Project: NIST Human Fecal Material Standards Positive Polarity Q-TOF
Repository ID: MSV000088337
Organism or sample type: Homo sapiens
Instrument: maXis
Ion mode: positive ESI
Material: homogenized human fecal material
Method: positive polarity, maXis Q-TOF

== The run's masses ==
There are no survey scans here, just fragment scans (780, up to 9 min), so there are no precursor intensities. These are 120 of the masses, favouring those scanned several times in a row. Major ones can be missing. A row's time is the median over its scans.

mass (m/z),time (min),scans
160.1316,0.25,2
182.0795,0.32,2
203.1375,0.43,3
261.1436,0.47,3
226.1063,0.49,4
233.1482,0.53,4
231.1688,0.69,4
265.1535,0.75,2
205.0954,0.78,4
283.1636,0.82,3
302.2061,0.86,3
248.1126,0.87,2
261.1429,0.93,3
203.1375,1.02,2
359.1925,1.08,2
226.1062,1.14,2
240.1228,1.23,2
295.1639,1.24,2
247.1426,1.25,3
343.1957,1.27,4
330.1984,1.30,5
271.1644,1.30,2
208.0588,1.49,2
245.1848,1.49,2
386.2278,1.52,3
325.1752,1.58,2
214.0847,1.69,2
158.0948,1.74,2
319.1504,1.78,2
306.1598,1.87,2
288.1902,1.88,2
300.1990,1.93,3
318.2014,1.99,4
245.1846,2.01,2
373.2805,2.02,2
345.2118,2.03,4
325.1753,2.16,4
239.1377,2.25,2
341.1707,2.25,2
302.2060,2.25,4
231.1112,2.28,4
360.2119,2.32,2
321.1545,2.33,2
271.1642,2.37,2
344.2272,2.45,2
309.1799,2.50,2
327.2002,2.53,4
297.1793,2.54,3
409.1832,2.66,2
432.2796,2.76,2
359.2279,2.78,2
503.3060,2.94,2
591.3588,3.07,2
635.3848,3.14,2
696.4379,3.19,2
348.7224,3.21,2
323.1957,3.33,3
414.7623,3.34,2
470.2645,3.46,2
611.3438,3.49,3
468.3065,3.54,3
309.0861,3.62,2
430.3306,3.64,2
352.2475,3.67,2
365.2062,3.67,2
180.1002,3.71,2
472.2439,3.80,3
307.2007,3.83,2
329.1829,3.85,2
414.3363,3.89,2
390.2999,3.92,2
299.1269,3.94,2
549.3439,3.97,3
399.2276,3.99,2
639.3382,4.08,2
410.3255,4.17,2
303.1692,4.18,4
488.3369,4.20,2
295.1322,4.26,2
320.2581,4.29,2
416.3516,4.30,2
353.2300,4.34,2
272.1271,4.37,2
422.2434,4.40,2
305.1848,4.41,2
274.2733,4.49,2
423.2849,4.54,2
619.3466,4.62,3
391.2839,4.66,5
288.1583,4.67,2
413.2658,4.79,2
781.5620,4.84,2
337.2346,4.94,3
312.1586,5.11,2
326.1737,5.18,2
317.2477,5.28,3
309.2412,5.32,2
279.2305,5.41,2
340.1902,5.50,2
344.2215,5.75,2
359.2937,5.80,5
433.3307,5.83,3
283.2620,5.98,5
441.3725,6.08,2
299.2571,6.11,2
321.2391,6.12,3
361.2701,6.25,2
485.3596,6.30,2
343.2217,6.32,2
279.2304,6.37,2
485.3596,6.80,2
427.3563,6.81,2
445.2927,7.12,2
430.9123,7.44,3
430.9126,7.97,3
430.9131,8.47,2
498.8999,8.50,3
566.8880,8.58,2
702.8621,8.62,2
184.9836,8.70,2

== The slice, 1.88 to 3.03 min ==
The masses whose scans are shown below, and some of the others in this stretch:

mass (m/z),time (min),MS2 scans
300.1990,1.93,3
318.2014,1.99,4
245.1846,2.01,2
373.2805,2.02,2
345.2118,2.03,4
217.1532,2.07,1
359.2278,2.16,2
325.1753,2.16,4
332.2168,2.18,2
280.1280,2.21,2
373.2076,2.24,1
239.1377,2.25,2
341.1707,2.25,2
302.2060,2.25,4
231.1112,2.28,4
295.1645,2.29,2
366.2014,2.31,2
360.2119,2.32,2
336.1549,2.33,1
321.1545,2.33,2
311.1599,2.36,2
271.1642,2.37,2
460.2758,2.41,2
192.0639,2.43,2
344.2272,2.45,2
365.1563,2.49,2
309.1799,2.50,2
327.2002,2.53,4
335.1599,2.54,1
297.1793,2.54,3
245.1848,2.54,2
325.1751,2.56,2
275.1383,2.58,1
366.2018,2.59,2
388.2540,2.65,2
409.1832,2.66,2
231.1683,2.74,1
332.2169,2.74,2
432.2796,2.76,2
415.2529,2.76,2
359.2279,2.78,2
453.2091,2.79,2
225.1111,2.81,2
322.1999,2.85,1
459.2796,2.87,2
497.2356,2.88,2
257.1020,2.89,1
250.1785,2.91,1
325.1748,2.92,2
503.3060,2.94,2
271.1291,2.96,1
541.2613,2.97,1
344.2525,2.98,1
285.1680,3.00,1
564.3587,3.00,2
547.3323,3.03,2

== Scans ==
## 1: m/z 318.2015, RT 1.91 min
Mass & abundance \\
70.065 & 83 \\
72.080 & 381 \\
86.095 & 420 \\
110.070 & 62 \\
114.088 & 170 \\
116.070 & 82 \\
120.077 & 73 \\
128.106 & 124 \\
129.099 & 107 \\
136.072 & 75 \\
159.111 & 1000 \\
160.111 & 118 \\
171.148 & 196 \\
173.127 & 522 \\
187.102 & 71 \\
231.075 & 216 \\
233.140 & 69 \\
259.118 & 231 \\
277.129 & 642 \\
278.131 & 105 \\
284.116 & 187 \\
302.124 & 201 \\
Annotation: C14H28N3O5+; most likely C14H27N3O5 as [M+H]+. No structure assigned. Likely class: Carboxylic acids and derivatives.
Peaks: m/z 173.127 C8H17N2O2+ | m/z 171.148 C9H19N2O+ | m/z 160.111 C11H14N+ | m/z 159.111 C7H15N2O2+ | m/z 128.106 C7H14NO+ | m/z 116.070 C5H10NO2+ | m/z 110.070 C5H8N3+ | m/z 86.095 C5H12N+ | m/z 72.080 C4H10N+ | m/z 70.065 C4H8N+
Possible structures for C14H27N3O5 [M+H]+ (probability): Ser-Val-Leu, CC(C)CC(NC(=O)C(NC(=O)C(N)CO)C(C)C)C(=O)O 0.08 | Ser-Val-Ile, CCC(C)C(NC(=O)C(NC(=O)C(N)CO)C(C)C)C(=O)O 0.05 | Ser-Leu-Val, CC(C)CC(NC(=O)C(N)CO)C(=O)NC(C(=O)O)C(C)C 0.03 | none of these 0.84

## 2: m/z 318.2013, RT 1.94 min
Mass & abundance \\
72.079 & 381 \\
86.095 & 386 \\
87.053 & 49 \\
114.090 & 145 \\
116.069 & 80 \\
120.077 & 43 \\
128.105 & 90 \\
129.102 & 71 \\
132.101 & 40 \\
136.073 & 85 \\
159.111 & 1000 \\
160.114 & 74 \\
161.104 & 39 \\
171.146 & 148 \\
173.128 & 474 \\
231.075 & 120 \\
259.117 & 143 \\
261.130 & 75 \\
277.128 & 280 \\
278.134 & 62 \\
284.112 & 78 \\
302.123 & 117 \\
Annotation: C14H28N3O5+; most likely C14H27N3O5 as [M+H]+. No structure assigned.
Peaks: m/z 173.128 C8H17N2O2+ | m/z 171.146 C9H19N2O+ | m/z 159.111 C7H15N2O2+ | m/z 136.073 C8H10NO+ | m/z 132.101 C6H14NO2+ | m/z 129.102 C6H13N2O+ | m/z 128.105 C7H14NO+ | m/z 116.069 C5H10NO2+ | m/z 114.090 C6H12NO+ | m/z 86.095 C5H12N+ | m/z 72.079 C4H10N+
Possible structures for C14H27N3O5 [M+H]+ (probability): Ser-Val-Leu, CC(C)CC(NC(=O)C(NC(=O)C(N)CO)C(C)C)C(=O)O 0.08 | Ser-Val-Ile, CCC(C)C(NC(=O)C(NC(=O)C(N)CO)C(C)C)C(=O)O 0.05 | Ser-Leu-Val, CC(C)CC(NC(=O)C(N)CO)C(=O)NC(C(=O)O)C(C)C 0.03 | none of these 0.84

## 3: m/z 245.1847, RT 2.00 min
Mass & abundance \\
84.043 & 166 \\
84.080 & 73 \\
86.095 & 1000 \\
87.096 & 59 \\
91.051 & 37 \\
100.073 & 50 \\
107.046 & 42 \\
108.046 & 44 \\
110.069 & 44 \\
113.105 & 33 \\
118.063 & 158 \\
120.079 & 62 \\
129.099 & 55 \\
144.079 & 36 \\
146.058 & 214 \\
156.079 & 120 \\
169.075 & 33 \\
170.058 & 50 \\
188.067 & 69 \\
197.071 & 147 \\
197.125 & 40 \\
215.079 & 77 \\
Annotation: C12H25N2O3+; most likely C12H24N2O3 as [M+H]+. No structure assigned.
Peaks: m/z 120.079 C8H10N+ | m/z 118.063 C8H8N+ | m/z 86.095 C5H12N+ | m/z 84.080 C5H10N+ | m/z 84.043 C4H6NO+

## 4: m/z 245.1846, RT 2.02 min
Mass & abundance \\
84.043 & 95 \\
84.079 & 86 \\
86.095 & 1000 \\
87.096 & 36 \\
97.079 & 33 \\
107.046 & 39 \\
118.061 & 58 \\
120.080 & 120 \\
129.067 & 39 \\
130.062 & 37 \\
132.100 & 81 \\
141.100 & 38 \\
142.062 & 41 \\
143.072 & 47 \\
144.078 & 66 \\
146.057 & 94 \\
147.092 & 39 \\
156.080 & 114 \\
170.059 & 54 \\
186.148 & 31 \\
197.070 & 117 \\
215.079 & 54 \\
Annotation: [M+H]+ of C12H24N2O3; a weak lead is Leucylleucine, CC(C)CC(N)C(=O)NC(CC(C)C)C(=O)O or something close to it.
Peaks: m/z 132.100 C6H14NO2+ | m/z 120.080 C8H10N+ | m/z 86.095 C5H12N+ | m/z 84.079 C5H10N+ | m/z 84.043 C4H6NO+

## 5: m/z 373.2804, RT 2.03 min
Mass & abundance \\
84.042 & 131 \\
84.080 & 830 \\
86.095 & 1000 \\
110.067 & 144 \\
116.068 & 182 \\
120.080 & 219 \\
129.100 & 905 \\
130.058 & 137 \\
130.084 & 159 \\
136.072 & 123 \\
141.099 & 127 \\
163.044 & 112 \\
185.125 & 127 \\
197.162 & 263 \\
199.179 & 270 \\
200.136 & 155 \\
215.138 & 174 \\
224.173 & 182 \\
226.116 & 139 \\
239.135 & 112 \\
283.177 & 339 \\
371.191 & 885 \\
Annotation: [M+H]+ of C18H36N4O4; a weak lead is Lys-Leu-Ile, CCC(C)C(NC(=O)C(CC(C)C)NC(=O)C(N)CCCCN)C(=O)O or something close to it. This scan alone may not settle the call.
Peaks: m/z 224.173 C12H22N3O+ | m/z 215.138 C10H19N2O3+ | m/z 200.136 C9H18N3O2+ | m/z 199.179 C11H23N2O+ | m/z 197.162 C11H21N2O+ | m/z 185.125 C9H17N2O2+ | m/z 130.084 C6H12NO2+ | m/z 130.058 C4H8N3O2+ | m/z 129.100 C6H13N2O+ | m/z 120.080 C8H10N+ | m/z 86.095 C5H12N+ | m/z 84.080 C5H10N+

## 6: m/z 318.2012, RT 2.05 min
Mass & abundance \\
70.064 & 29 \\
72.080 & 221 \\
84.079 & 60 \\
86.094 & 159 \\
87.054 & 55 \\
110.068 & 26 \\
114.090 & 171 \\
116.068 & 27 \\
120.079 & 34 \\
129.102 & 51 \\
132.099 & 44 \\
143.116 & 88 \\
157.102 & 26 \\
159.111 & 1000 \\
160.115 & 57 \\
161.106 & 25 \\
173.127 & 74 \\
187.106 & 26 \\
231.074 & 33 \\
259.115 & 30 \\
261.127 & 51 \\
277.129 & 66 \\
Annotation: C14H28N3O5+; most likely C14H27N3O5 as [M+H]+. No structure assigned. Likely class: Carboxylic acids and derivatives.
Peaks: m/z 173.127 C8H17N2O2+ | m/z 159.111 C7H15N2O2+ | m/z 143.116 C7H15N2O+ | m/z 129.102 C6H13N2O+ | m/z 114.090 C6H12NO+ | m/z 87.054 C3H7N2O+ | m/z 86.094 C5H12N+ | m/z 84.079 C5H10N+ | m/z 72.080 C4H10N+
Possible structures for C14H27N3O5 [M+H]+ (probability): Ser-Val-Leu, CC(C)CC(NC(=O)C(NC(=O)C(N)CO)C(C)C)C(=O)O 0.08 | Ser-Val-Ile, CCC(C)C(NC(=O)C(NC(=O)C(N)CO)C(C)C)C(=O)O 0.05 | Ser-Leu-Val, CC(C)CC(NC(=O)C(N)CO)C(=O)NC(C(=O)O)C(C)C 0.03 | none of these 0.84

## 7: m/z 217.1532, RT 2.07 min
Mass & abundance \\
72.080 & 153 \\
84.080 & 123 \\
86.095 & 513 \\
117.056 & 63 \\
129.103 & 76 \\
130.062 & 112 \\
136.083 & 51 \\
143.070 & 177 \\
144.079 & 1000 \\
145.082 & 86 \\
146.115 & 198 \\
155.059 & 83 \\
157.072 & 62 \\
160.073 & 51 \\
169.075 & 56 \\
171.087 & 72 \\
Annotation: C10H21N2O3+; most likely C10H20N2O3 as [M+H]+. No structure assigned. This scan alone may not settle the call.
Peaks: m/z 146.115 C7H16NO2+ (C3H5NO lost) | m/z 143.070 C7H11O3+ (C3H10N2 lost) | m/z 86.095 C5H12N+ | m/z 84.080 C5H10N+ | m/z 72.080 C4H10N+

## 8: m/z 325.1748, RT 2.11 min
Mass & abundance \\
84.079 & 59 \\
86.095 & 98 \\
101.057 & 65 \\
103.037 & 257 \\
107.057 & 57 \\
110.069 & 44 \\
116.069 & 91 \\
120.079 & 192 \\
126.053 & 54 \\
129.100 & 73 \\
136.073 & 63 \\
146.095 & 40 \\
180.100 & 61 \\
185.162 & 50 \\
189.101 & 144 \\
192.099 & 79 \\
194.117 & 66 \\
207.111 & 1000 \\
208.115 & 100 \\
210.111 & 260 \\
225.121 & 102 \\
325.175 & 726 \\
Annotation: Tentative composition C16H25N2O5+. This scan alone may not settle the call.
Peaks: m/z 325.175 C16H25N2O5+ (precursor) | m/z 225.121 C11H17N2O3+ | m/z 210.111 C11H16NO3+ | m/z 207.111 C11H15N2O2+ | m/z 194.117 C11H16NO2+ | m/z 192.099 C11H14NO2+ | m/z 189.101 C11H13N2O+ | m/z 185.162 C10H21N2O+ | m/z 180.100 C10H14NO2+ | m/z 146.095 C10H12N+ | m/z 136.073 C8H10NO+ | m/z 129.100 C6H13N2O+ | m/z 126.053 C6H8NO2+ | m/z 120.079 C8H10N+ | m/z 116.069 C5H10NO2+ | m/z 103.037 C4H7O3+ | m/z 101.057 C5H9O2+ | m/z 86.095 C5H12N+ | m/z 84.079 C5H10N+

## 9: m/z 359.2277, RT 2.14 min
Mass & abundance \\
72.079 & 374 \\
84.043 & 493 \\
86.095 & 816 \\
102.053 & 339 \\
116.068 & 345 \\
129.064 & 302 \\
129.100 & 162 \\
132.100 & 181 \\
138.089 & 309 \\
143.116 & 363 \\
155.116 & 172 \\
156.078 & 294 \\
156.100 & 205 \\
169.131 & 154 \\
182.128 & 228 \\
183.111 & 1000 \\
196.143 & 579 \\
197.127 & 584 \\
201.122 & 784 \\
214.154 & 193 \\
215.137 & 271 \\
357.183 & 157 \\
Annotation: C16H31N4O5+; most likely C16H30N4O5 as [M+H]+. No structure assigned.
Peaks: m/z 215.137 C10H19N2O3+ | m/z 214.154 C10H20N3O2+ | m/z 201.122 C9H17N2O3+ | m/z 197.127 C10H17N2O2+ | m/z 196.143 C10H18N3O+ | m/z 183.111 C9H15N2O2+ | m/z 169.131 C9H17N2O+ | m/z 156.100 C8H14NO2+ | m/z 156.078 C11H10N+ | m/z 155.116 C8H15N2O+ | m/z 143.116 C7H15N2O+ | m/z 132.100 C6H14NO2+ | m/z 129.100 C6H13N2O+ | m/z 129.064 C5H9N2O2+ | m/z 116.068 C5H10NO2+ | m/z 102.053 C4H8NO2+ | m/z 86.095 C5H12N+ | m/z 84.043 C4H6NO+ | m/z 72.079 C4H10N+

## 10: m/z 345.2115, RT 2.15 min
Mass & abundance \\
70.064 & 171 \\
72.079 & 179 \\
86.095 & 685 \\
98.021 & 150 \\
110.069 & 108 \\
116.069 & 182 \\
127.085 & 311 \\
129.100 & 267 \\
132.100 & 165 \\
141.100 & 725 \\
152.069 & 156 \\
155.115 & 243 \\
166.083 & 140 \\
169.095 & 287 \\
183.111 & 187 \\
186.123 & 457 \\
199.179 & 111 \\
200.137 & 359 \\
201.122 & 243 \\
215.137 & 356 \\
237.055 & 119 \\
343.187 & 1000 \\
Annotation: C15H29N4O5+; most likely C15H28N4O5 as [M+H]+. No structure assigned.
Peaks: m/z 215.137 C10H19N2O3+ | m/z 201.122 C9H17N2O3+ | m/z 200.137 C9H18N3O2+ | m/z 199.179 C11H23N2O+ | m/z 186.123 C8H16N3O2+ | m/z 183.111 C9H15N2O2+ | m/z 169.095 C8H13N2O2+ | m/z 155.115 C8H15N2O+ | m/z 152.069 C8H10NO2+ | m/z 141.100 C7H13N2O+ | m/z 132.100 C6H14NO2+ | m/z 129.100 C6H13N2O+ | m/z 127.085 C6H11N2O+ | m/z 116.069 C5H10NO2+ | m/z 110.069 C5H8N3+ | m/z 86.095 C5H12N+ | m/z 72.079 C4H10N+ | m/z 70.064 C4H8N+

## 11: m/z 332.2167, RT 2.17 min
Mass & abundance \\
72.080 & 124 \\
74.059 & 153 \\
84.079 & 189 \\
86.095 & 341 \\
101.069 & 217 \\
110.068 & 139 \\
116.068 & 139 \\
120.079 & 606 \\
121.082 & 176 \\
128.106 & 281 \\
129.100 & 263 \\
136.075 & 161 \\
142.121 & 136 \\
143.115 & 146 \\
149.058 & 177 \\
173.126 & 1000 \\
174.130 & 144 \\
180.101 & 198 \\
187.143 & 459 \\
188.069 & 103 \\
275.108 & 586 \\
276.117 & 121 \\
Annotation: C15H30N3O5+; most likely C15H29N3O5 as [M+H]+. No structure assigned.
Peaks: m/z 187.143 C9H19N2O2+ | m/z 180.101 C10H14NO2+ | m/z 173.126 C8H17N2O2+ | m/z 149.058 C9H9O2+ | m/z 143.115 C7H15N2O+ | m/z 142.121 C8H16NO+ | m/z 136.075 C8H10NO+ | m/z 129.100 C6H13N2O+ | m/z 128.106 C7H14NO+ | m/z 120.079 C8H10N+ | m/z 116.068 C5H10NO2+ | m/z 101.069 C4H9N2O+ | m/z 86.095 C5H12N+ | m/z 84.079 C5H10N+ | m/z 74.059 C3H8NO+ | m/z 72.080 C4H10N+
Possible structures for C15H29N3O5 [M+H]+ (probability): Thr-Val-Ile, CCC(C)C(NC(=O)C(NC(=O)C(N)C(C)O)C(C)C)C(=O)O 0.19 | Thr-Val-Leu, CC(C)CC(NC(=O)C(NC(=O)C(N)C(C)O)C(C)C)C(=O)O 0.17 | none of these 0.64

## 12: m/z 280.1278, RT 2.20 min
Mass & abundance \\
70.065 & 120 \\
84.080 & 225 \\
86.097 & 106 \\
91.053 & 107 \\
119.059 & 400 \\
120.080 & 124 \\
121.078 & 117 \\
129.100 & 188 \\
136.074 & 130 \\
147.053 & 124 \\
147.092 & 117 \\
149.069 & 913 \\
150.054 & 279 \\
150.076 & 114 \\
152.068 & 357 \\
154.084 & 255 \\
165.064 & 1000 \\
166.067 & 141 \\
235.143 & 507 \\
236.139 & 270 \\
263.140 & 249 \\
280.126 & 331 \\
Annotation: Tentative composition C13H18N3O4+. This scan alone may not settle the call.
Peaks: m/z 280.126 C13H18N3O4+ (precursor) | m/z 165.064 C8H9N2O2+ | m/z 154.084 C8H12NO2+ | m/z 152.068 C8H10NO2+ | m/z 150.054 C8H8NO2+ | m/z 149.069 C8H9N2O+ | m/z 147.053 C8H7N2O+ | m/z 136.074 C8H10NO+ | m/z 129.100 C6H13N2O+ | m/z 120.080 C8H10N+ | m/z 119.059 C7H7N2+ | m/z 91.053 C7H7+ | m/z 86.097 C5H12N+ | m/z 84.080 C5H10N+ | m/z 70.065 C4H8N+
Possible structures for C13H17N3O4 [M+H]+ (probability): Cc1ncc(CO)c(C=NN2CCCC2C(=O)O)c1O (in silico) 0.10 | none of these 0.90

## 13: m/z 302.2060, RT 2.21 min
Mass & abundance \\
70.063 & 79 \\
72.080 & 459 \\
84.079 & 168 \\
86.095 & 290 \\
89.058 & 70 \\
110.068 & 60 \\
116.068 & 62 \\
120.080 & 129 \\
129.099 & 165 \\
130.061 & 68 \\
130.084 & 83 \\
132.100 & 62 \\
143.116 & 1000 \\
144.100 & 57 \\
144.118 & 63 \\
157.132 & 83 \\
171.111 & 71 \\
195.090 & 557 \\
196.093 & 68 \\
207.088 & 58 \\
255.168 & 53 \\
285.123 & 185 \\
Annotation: C14H28N3O4+; most likely C14H27N3O4 as [M+H]+. No structure assigned. This scan alone may not settle the call.
Peaks: m/z 255.168 C13H23N2O3+ (CH5NO lost) | m/z 171.111 C8H15N2O2+ | m/z 157.132 C8H17N2O+ | m/z 144.100 C7H14NO2+ | m/z 143.116 C7H15N2O+ | m/z 132.100 C6H14NO2+ | m/z 130.084 C6H12NO2+ | m/z 130.061 C4H8N3O2+ | m/z 120.080 C8H10N+ | m/z 116.068 C5H10NO2+ | m/z 86.095 C5H12N+ | m/z 84.079 C5H10N+ | m/z 72.080 C4H10N+ | m/z 70.063 C4H8N+
Possible structures for C14H27N3O4 [M+H]+ (probability): Ala-Leu-Val, CC(C)CC(NC(=O)C(C)N)C(=O)NC(C(=O)O)C(C)C 0.11 | Ala-Ile-Val, CCC(C)C(NC(=O)C(C)N)C(=O)NC(C(=O)O)C(C)C 0.10 | Leu-Ala-Val, CC(C)CC(N)C(=O)NC(C)C(=O)NC(C(=O)O)C(C)C 0.03 | none of these 0.76

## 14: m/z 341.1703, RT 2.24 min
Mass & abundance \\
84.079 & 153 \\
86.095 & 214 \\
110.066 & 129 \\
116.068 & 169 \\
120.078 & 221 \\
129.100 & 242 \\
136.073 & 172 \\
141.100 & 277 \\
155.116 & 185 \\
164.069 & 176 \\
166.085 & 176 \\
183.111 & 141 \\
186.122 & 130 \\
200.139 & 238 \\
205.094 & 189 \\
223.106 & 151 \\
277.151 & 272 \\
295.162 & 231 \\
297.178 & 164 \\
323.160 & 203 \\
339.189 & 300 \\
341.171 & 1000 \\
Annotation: Precursor loses CO2 to 297.178, CH2O2 to 295.162, CH2O2 + H2O to 277.151. Fragments with one fitting formula: 116.068 C5H10NO2+, 86.095 C5H12N+, 84.079 C5H10N+. Commonly read as 86.095 (leucine or isoleucine immonium), 84.079 (lysine or pipecolate immonium), though other structures fit. Formula: undetermined. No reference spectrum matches.

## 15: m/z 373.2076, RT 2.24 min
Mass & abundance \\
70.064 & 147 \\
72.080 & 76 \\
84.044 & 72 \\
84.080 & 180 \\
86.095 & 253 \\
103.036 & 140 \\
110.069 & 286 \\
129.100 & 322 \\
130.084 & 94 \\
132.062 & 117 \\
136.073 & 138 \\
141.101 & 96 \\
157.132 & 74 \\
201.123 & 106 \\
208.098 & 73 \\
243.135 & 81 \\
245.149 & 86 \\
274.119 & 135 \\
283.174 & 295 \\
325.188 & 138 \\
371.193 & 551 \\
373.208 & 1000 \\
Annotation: Fragments with one fitting formula: 86.095 C5H12N+, 84.080 C5H10N+, 84.044 C4H6NO+, 72.080 C4H10N+, 70.064 C4H8N+. Commonly read as 86.095 (leucine or isoleucine immonium), 84.080 (lysine or pipecolate immonium), 70.064 (proline immonium), though other structures fit. Formula: undetermined. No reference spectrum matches.

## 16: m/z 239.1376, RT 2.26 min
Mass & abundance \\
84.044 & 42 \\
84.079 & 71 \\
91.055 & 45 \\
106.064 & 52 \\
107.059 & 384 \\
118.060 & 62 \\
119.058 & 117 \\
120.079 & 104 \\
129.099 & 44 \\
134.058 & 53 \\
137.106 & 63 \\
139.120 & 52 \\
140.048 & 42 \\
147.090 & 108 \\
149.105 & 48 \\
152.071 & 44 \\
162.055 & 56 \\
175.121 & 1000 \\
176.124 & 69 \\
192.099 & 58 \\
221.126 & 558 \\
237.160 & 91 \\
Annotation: Tentative composition C12H19N2O3+. This scan alone may not settle the call.
Peaks: m/z 221.126 C12H17N2O2+ (H2O lost) | m/z 192.099 C11H14NO2+ (CH5NO lost) | m/z 175.121 C11H15N2+ (CH2O2 + H2O lost) | m/z 149.105 C9H13N2+ (C3H6O3 lost) | m/z 147.090 C9H11N2+ (C3H8O3 lost) | m/z 140.048 C10H6N+ | m/z 139.120 C8H15N2+ | m/z 137.106 C8H13N2+ | m/z 134.058 C8H8NO+ | m/z 120.079 C8H10N+ | m/z 119.058 C7H7N2+ | m/z 107.059 C6H7N2+ | m/z 106.064 C7H8N+ | m/z 84.079 C5H10N+ | m/z 84.044 C4H6NO+

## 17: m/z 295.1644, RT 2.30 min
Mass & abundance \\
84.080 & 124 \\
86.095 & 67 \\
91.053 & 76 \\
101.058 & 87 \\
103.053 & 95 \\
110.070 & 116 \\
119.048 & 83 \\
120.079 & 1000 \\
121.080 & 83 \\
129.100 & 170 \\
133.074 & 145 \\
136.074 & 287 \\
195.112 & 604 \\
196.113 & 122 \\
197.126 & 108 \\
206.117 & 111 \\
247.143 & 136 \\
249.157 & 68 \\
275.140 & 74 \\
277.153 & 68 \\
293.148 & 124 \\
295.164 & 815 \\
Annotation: C15H23N2O4+; most likely C15H22N2O4 as [M+H]+. No structure assigned.
Peaks: m/z 295.164 C15H23N2O4+ (precursor) | m/z 277.153 C15H21N2O3+ (H2O lost) | m/z 249.157 C14H21N2O2+ (CH2O2 lost) | m/z 247.143 C14H19N2O2+ (CH4O2 lost) | m/z 206.117 C12H16NO2+ (C3H7NO2 lost) | m/z 197.126 C10H17N2O2+ (C5H6O2 lost) | m/z 195.112 C10H15N2O2+ | m/z 136.074 C8H10NO+ | m/z 133.074 C8H9N2+ | m/z 129.100 C6H13N2O+ | m/z 120.079 C8H10N+ | m/z 119.048 C8H7O+ | m/z 103.053 C8H7+ | m/z 101.058 C5H9O2+ | m/z 91.053 C7H7+ | m/z 86.095 C5H12N+ | m/z 84.080 C5H10N+

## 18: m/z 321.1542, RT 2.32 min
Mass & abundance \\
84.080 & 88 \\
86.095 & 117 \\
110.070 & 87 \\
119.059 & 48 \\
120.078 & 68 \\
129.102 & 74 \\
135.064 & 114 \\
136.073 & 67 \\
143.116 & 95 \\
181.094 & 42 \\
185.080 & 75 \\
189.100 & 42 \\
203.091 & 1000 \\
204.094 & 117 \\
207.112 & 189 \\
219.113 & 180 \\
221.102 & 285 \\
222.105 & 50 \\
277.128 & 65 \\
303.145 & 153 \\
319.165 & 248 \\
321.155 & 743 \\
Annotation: Tentative composition C15H21N4O4+.
Peaks: m/z 321.155 C15H21N4O4+ (precursor) | m/z 207.112 C11H15N2O2+ | m/z 203.091 C10H11N4O+ | m/z 189.100 C11H13N2O+ | m/z 181.094 C9H13N2O2+ | m/z 143.116 C7H15N2O+ | m/z 129.102 C6H13N2O+ | m/z 120.078 C8H10N+ | m/z 119.059 C7H7N2+ | m/z 110.070 C5H8N3+ | m/z 86.095 C5H12N+ | m/z 84.080 C5H10N+

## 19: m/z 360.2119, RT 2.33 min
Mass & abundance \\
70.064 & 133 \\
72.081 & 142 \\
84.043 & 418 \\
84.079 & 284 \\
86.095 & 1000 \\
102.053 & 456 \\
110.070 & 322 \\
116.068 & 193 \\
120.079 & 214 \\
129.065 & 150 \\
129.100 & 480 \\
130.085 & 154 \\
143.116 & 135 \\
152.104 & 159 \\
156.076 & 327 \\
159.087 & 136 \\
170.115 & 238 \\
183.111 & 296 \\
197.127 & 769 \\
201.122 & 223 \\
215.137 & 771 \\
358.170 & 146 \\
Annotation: [M+H]+ of C16H29N3O6; a weak lead is Glu-Val-Leu, CC(C)CC(NC(=O)C(NC(=O)C(N)CCC(=O)O)C(C)C)C(=O)O or something close to it.
Peaks: m/z 215.137 C10H19N2O3+ | m/z 201.122 C9H17N2O3+ | m/z 197.127 C10H17N2O2+ | m/z 183.111 C9H15N2O2+ | m/z 170.115 C9H16NO2+ | m/z 143.116 C7H15N2O+ | m/z 130.085 C6H12NO2+ | m/z 129.100 C6H13N2O+ | m/z 129.065 C5H9N2O2+ | m/z 120.079 C8H10N+ | m/z 116.068 C5H10NO2+ | m/z 110.070 C5H8N3+ | m/z 102.053 C4H8NO2+ | m/z 86.095 C5H12N+ | m/z 84.079 C5H10N+ | m/z 84.043 C4H6NO+ | m/z 72.081 C4H10N+ | m/z 70.064 C4H8N+
Possible structures for C16H29N3O6 [M+H]+ (probability): Glu-Val-Leu, CC(C)CC(NC(=O)C(NC(=O)C(N)CCC(=O)O)C(C)C)C(=O)O 0.11 | Glu-Leu-Val, CC(C)CC(NC(=O)C(N)CCC(=O)O)C(=O)NC(C(=O)O)C(C)C 0.09 | Glu-Val-Ile, CCC(C)C(NC(=O)C(NC(=O)C(N)CCC(=O)O)C(C)C)C(=O)O 0.04 | Glu-Ile-Val, CCC(C)C(NC(=O)C(N)CCC(=O)O)C(=O)NC(C(=O)O)C(C)C 0.04 | none of these 0.72

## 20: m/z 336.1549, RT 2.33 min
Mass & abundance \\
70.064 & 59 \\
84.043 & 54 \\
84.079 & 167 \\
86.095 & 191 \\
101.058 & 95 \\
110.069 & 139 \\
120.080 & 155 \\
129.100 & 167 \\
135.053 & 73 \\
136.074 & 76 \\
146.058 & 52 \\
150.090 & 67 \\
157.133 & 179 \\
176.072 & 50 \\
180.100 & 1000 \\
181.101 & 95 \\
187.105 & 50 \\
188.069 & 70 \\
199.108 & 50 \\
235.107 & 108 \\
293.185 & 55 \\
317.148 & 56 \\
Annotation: Fragments with one fitting formula: 157.133 C8H17N2O+, 120.080 C8H10N+, 86.095 C5H12N+, 84.079 C5H10N+, 70.064 C4H8N+. Commonly read as 120.080 (phenylalanine immonium), 86.095 (leucine or isoleucine immonium), 84.079 (lysine or pipecolate immonium), though other structures fit. Ranked ion formulas (unconfirmed): C16H22N3O5+, score 0.34. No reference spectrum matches.

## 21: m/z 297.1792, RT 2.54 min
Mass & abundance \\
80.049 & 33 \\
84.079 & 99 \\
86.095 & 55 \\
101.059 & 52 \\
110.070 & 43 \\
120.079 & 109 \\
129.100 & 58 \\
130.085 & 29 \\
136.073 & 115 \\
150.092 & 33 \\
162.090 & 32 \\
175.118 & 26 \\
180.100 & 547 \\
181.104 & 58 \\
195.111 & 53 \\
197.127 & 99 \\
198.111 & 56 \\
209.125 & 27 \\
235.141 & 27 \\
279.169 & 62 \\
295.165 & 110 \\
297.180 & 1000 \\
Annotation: Ion formula C15H25N2O4+; adduct and structure open.
Peaks: m/z 297.180 C15H25N2O4+ (precursor) | m/z 279.169 C15H23N2O3+ (H2O lost) | m/z 235.141 C13H19N2O2+ (C2H6O2 lost) | m/z 209.125 C11H17N2O2+ (C4H8O2 lost) | m/z 198.111 C10H16NO3+ (C5H9NO lost) | m/z 197.127 C10H17N2O2+ | m/z 195.111 C10H15N2O2+ | m/z 180.100 C10H14NO2+ | m/z 162.090 C10H12NO+ | m/z 136.073 C8H10NO+ | m/z 130.085 C6H12NO2+ | m/z 129.100 C6H13N2O+ | m/z 120.079 C8H10N+ | m/z 101.059 C5H9O2+ | m/z 86.095 C5H12N+ | m/z 84.079 C5H10N+ | m/z 80.049 C5H6N+

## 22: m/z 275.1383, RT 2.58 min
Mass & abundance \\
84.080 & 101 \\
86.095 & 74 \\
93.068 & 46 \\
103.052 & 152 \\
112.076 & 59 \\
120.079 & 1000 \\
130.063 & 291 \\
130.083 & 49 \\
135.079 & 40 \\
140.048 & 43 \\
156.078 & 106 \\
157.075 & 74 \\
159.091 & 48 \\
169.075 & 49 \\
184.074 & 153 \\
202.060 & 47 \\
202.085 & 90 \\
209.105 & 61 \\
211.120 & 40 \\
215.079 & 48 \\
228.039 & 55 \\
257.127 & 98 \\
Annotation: C15H19N2O3+; most likely C15H18N2O3 as [M+H]+. No structure assigned.
Peaks: m/z 257.127 C15H17N2O2+ (H2O lost) | m/z 215.079 C12H11N2O2+ (C3H8O lost) | m/z 209.105 C14H13N2+ | m/z 202.085 C12H12NO2+ (C3H7NO lost) | m/z 169.075 C11H9N2+ | m/z 159.091 C10H11N2+ | m/z 157.075 C10H9N2+ | m/z 156.078 C11H10N+ | m/z 140.048 C10H6N+ | m/z 130.063 C9H8N+ | m/z 120.079 C8H10N+ | m/z 103.052 C8H7+ | m/z 93.068 C7H9+ | m/z 86.095 C5H12N+ | m/z 84.080 C5H10N+

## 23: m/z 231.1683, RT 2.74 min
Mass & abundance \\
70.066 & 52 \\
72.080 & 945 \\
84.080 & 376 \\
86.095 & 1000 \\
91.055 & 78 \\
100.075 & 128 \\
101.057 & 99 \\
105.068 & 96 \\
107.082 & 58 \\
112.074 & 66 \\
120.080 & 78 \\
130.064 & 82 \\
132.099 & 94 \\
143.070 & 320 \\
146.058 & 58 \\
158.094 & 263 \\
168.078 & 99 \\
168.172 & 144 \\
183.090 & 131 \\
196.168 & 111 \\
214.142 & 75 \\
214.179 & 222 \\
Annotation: C11H23N2O3+; most likely C11H22N2O3 as [M+H]+. No structure assigned.
Peaks: m/z 214.142 C11H20NO3+ (NH3 lost) | m/z 143.070 C7H11O3+ (C4H12N2 lost) | m/z 120.080 C8H10N+ | m/z 112.074 C6H10NO+ | m/z 105.068 C8H9+ | m/z 101.057 C5H9O2+ | m/z 100.075 C5H10NO+ | m/z 91.055 C7H7+ | m/z 86.095 C5H12N+ | m/z 84.080 C5H10N+ | m/z 72.080 C4H10N+ | m/z 70.066 C4H8N+
Possible structures for C11H22N2O3 [M+H]+ (probability): Valylleucine, CC(C)CC(NC(=O)C(N)C(C)C)C(=O)O 0.10 | Leucylvaline, CC(C)CC(N)C(=O)NC(C(=O)O)C(C)C 0.04 | none of these 0.86

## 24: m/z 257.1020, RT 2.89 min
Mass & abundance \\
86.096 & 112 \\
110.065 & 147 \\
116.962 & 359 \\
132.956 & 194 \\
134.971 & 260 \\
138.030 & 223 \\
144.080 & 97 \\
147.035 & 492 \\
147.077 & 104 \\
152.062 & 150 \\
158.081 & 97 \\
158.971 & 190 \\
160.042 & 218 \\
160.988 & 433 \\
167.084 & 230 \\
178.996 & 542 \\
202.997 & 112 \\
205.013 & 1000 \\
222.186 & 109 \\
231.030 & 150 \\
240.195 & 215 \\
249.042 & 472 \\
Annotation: Likely metal adduct ion.

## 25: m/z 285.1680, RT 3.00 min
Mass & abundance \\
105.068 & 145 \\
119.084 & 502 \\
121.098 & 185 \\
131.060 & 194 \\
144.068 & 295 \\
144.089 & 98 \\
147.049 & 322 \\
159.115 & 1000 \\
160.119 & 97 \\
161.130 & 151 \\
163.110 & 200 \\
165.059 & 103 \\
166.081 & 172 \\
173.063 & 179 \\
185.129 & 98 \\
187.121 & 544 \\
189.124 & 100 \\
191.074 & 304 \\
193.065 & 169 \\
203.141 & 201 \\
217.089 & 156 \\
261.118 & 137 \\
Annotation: C15H25O5+; most likely C15H24O5 as [M+H]+. No structure assigned. Some main peaks are unassigned, so the spectrum may be mixed.

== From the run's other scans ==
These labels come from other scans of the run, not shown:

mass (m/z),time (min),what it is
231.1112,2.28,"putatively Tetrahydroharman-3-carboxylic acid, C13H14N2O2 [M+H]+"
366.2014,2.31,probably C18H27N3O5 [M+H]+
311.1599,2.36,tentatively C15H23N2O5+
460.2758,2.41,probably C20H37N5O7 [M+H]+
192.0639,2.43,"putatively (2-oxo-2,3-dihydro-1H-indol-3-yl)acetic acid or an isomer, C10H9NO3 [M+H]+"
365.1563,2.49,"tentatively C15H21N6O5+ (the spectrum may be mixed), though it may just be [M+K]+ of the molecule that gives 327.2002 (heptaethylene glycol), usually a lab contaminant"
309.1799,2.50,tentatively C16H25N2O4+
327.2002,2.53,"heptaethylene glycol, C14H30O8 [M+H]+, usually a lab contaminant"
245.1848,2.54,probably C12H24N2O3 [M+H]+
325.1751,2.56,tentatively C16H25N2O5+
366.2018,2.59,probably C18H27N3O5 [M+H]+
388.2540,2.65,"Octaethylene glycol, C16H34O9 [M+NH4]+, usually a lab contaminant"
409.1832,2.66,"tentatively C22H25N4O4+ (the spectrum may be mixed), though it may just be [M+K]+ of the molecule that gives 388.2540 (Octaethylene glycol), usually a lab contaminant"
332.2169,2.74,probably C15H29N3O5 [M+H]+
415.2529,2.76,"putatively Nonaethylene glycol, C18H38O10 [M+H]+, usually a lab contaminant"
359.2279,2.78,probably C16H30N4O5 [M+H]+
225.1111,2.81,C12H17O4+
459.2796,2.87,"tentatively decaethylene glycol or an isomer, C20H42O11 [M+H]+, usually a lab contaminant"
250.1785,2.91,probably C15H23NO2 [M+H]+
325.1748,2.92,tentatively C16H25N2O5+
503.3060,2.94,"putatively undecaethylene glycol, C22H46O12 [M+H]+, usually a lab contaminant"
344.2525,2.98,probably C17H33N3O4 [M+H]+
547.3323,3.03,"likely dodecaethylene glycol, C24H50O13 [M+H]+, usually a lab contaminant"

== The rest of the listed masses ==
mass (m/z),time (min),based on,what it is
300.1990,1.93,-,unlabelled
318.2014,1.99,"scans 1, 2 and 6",probably C14H27N3O5 [M+H]+
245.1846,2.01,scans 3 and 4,"tentatively Leucylleucine or an isomer, C12H24N2O3 [M+H]+"
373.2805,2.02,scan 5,"tentatively Lys-Leu-Ile or an isomer, C18H36N4O4 [M+H]+"
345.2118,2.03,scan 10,probably C15H28N4O5 [M+H]+
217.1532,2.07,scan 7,probably C10H20N2O3 [M+H]+
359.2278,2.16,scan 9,probably C16H30N4O5 [M+H]+
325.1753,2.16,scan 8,tentatively C16H25N2O5+
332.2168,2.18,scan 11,probably C15H29N3O5 [M+H]+
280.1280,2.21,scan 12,tentatively C13H18N3O4+
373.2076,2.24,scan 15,unlabelled
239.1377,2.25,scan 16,tentatively C12H19N2O3+
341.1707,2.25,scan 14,unlabelled
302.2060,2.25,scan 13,probably C14H27N3O4 [M+H]+
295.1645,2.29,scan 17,probably C15H22N2O4 [M+H]+
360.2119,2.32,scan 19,"tentatively Glu-Val-Leu or an isomer, C16H29N3O6 [M+H]+"
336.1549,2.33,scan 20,unlabelled
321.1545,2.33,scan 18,tentatively C15H21N4O4+
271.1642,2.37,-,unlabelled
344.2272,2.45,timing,"probably [M+NH4]+ of the molecule that gives 327.2002 (heptaethylene glycol), usually a lab contaminant"
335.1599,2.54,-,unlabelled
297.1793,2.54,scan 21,C15H25N2O4+
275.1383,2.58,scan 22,probably C15H18N2O3 [M+H]+
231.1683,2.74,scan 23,probably C11H22N2O3 [M+H]+
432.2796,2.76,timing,"probably [M+NH4]+ of the molecule that gives 415.2529 (putatively Nonaethylene glycol), usually a lab contaminant"
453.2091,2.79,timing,"probably [M+K]+ of the molecule that gives 415.2529 (putatively Nonaethylene glycol), usually a lab contaminant"
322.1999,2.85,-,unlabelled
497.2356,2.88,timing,"probably [M+K]+ of the molecule that gives 459.2796 (tentatively decaethylene glycol or an isomer), usually a lab contaminant"
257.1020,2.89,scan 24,probably a metal adduct ion
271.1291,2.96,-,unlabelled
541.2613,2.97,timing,"probably [M+K]+ of the molecule that gives 503.3060 (putatively undecaethylene glycol), usually a lab contaminant"
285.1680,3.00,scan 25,probably C15H24O5 [M+H]+ (the spectrum may be mixed)
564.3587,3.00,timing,"probably [M+NH4]+ of the molecule that gives 547.3323 (likely dodecaethylene glycol), usually a lab contaminant"

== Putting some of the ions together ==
- At 2.53 min, 2 masses probably come from one molecule, heptaethylene glycol (C14H30O8), usually a lab contaminant: 327.2002 [M+H]+ and 344.2272 [M+NH4]+.
- At 2.76 min, 3 masses probably come from one molecule, putatively Nonaethylene glycol (C18H38O10), usually a lab contaminant: 415.2529 [M+H]+, 432.2796 [M+NH4]+ and 453.2091 [M+K]+.
- At 2.87 min, 2 masses probably come from one molecule, tentatively decaethylene glycol or an isomer (C20H42O11), usually a lab contaminant: 459.2796 [M+H]+ and 497.2356 [M+K]+.
- At 2.94 min, 2 masses probably come from one molecule, putatively undecaethylene glycol (C22H46O12), usually a lab contaminant: 503.3060 [M+H]+ and 541.2613 [M+K]+.
- At 3.03 min, 2 masses probably come from one molecule, likely dodecaethylene glycol (C24H50O13), usually a lab contaminant: 547.3323 [M+H]+ and 564.3587 [M+NH4]+.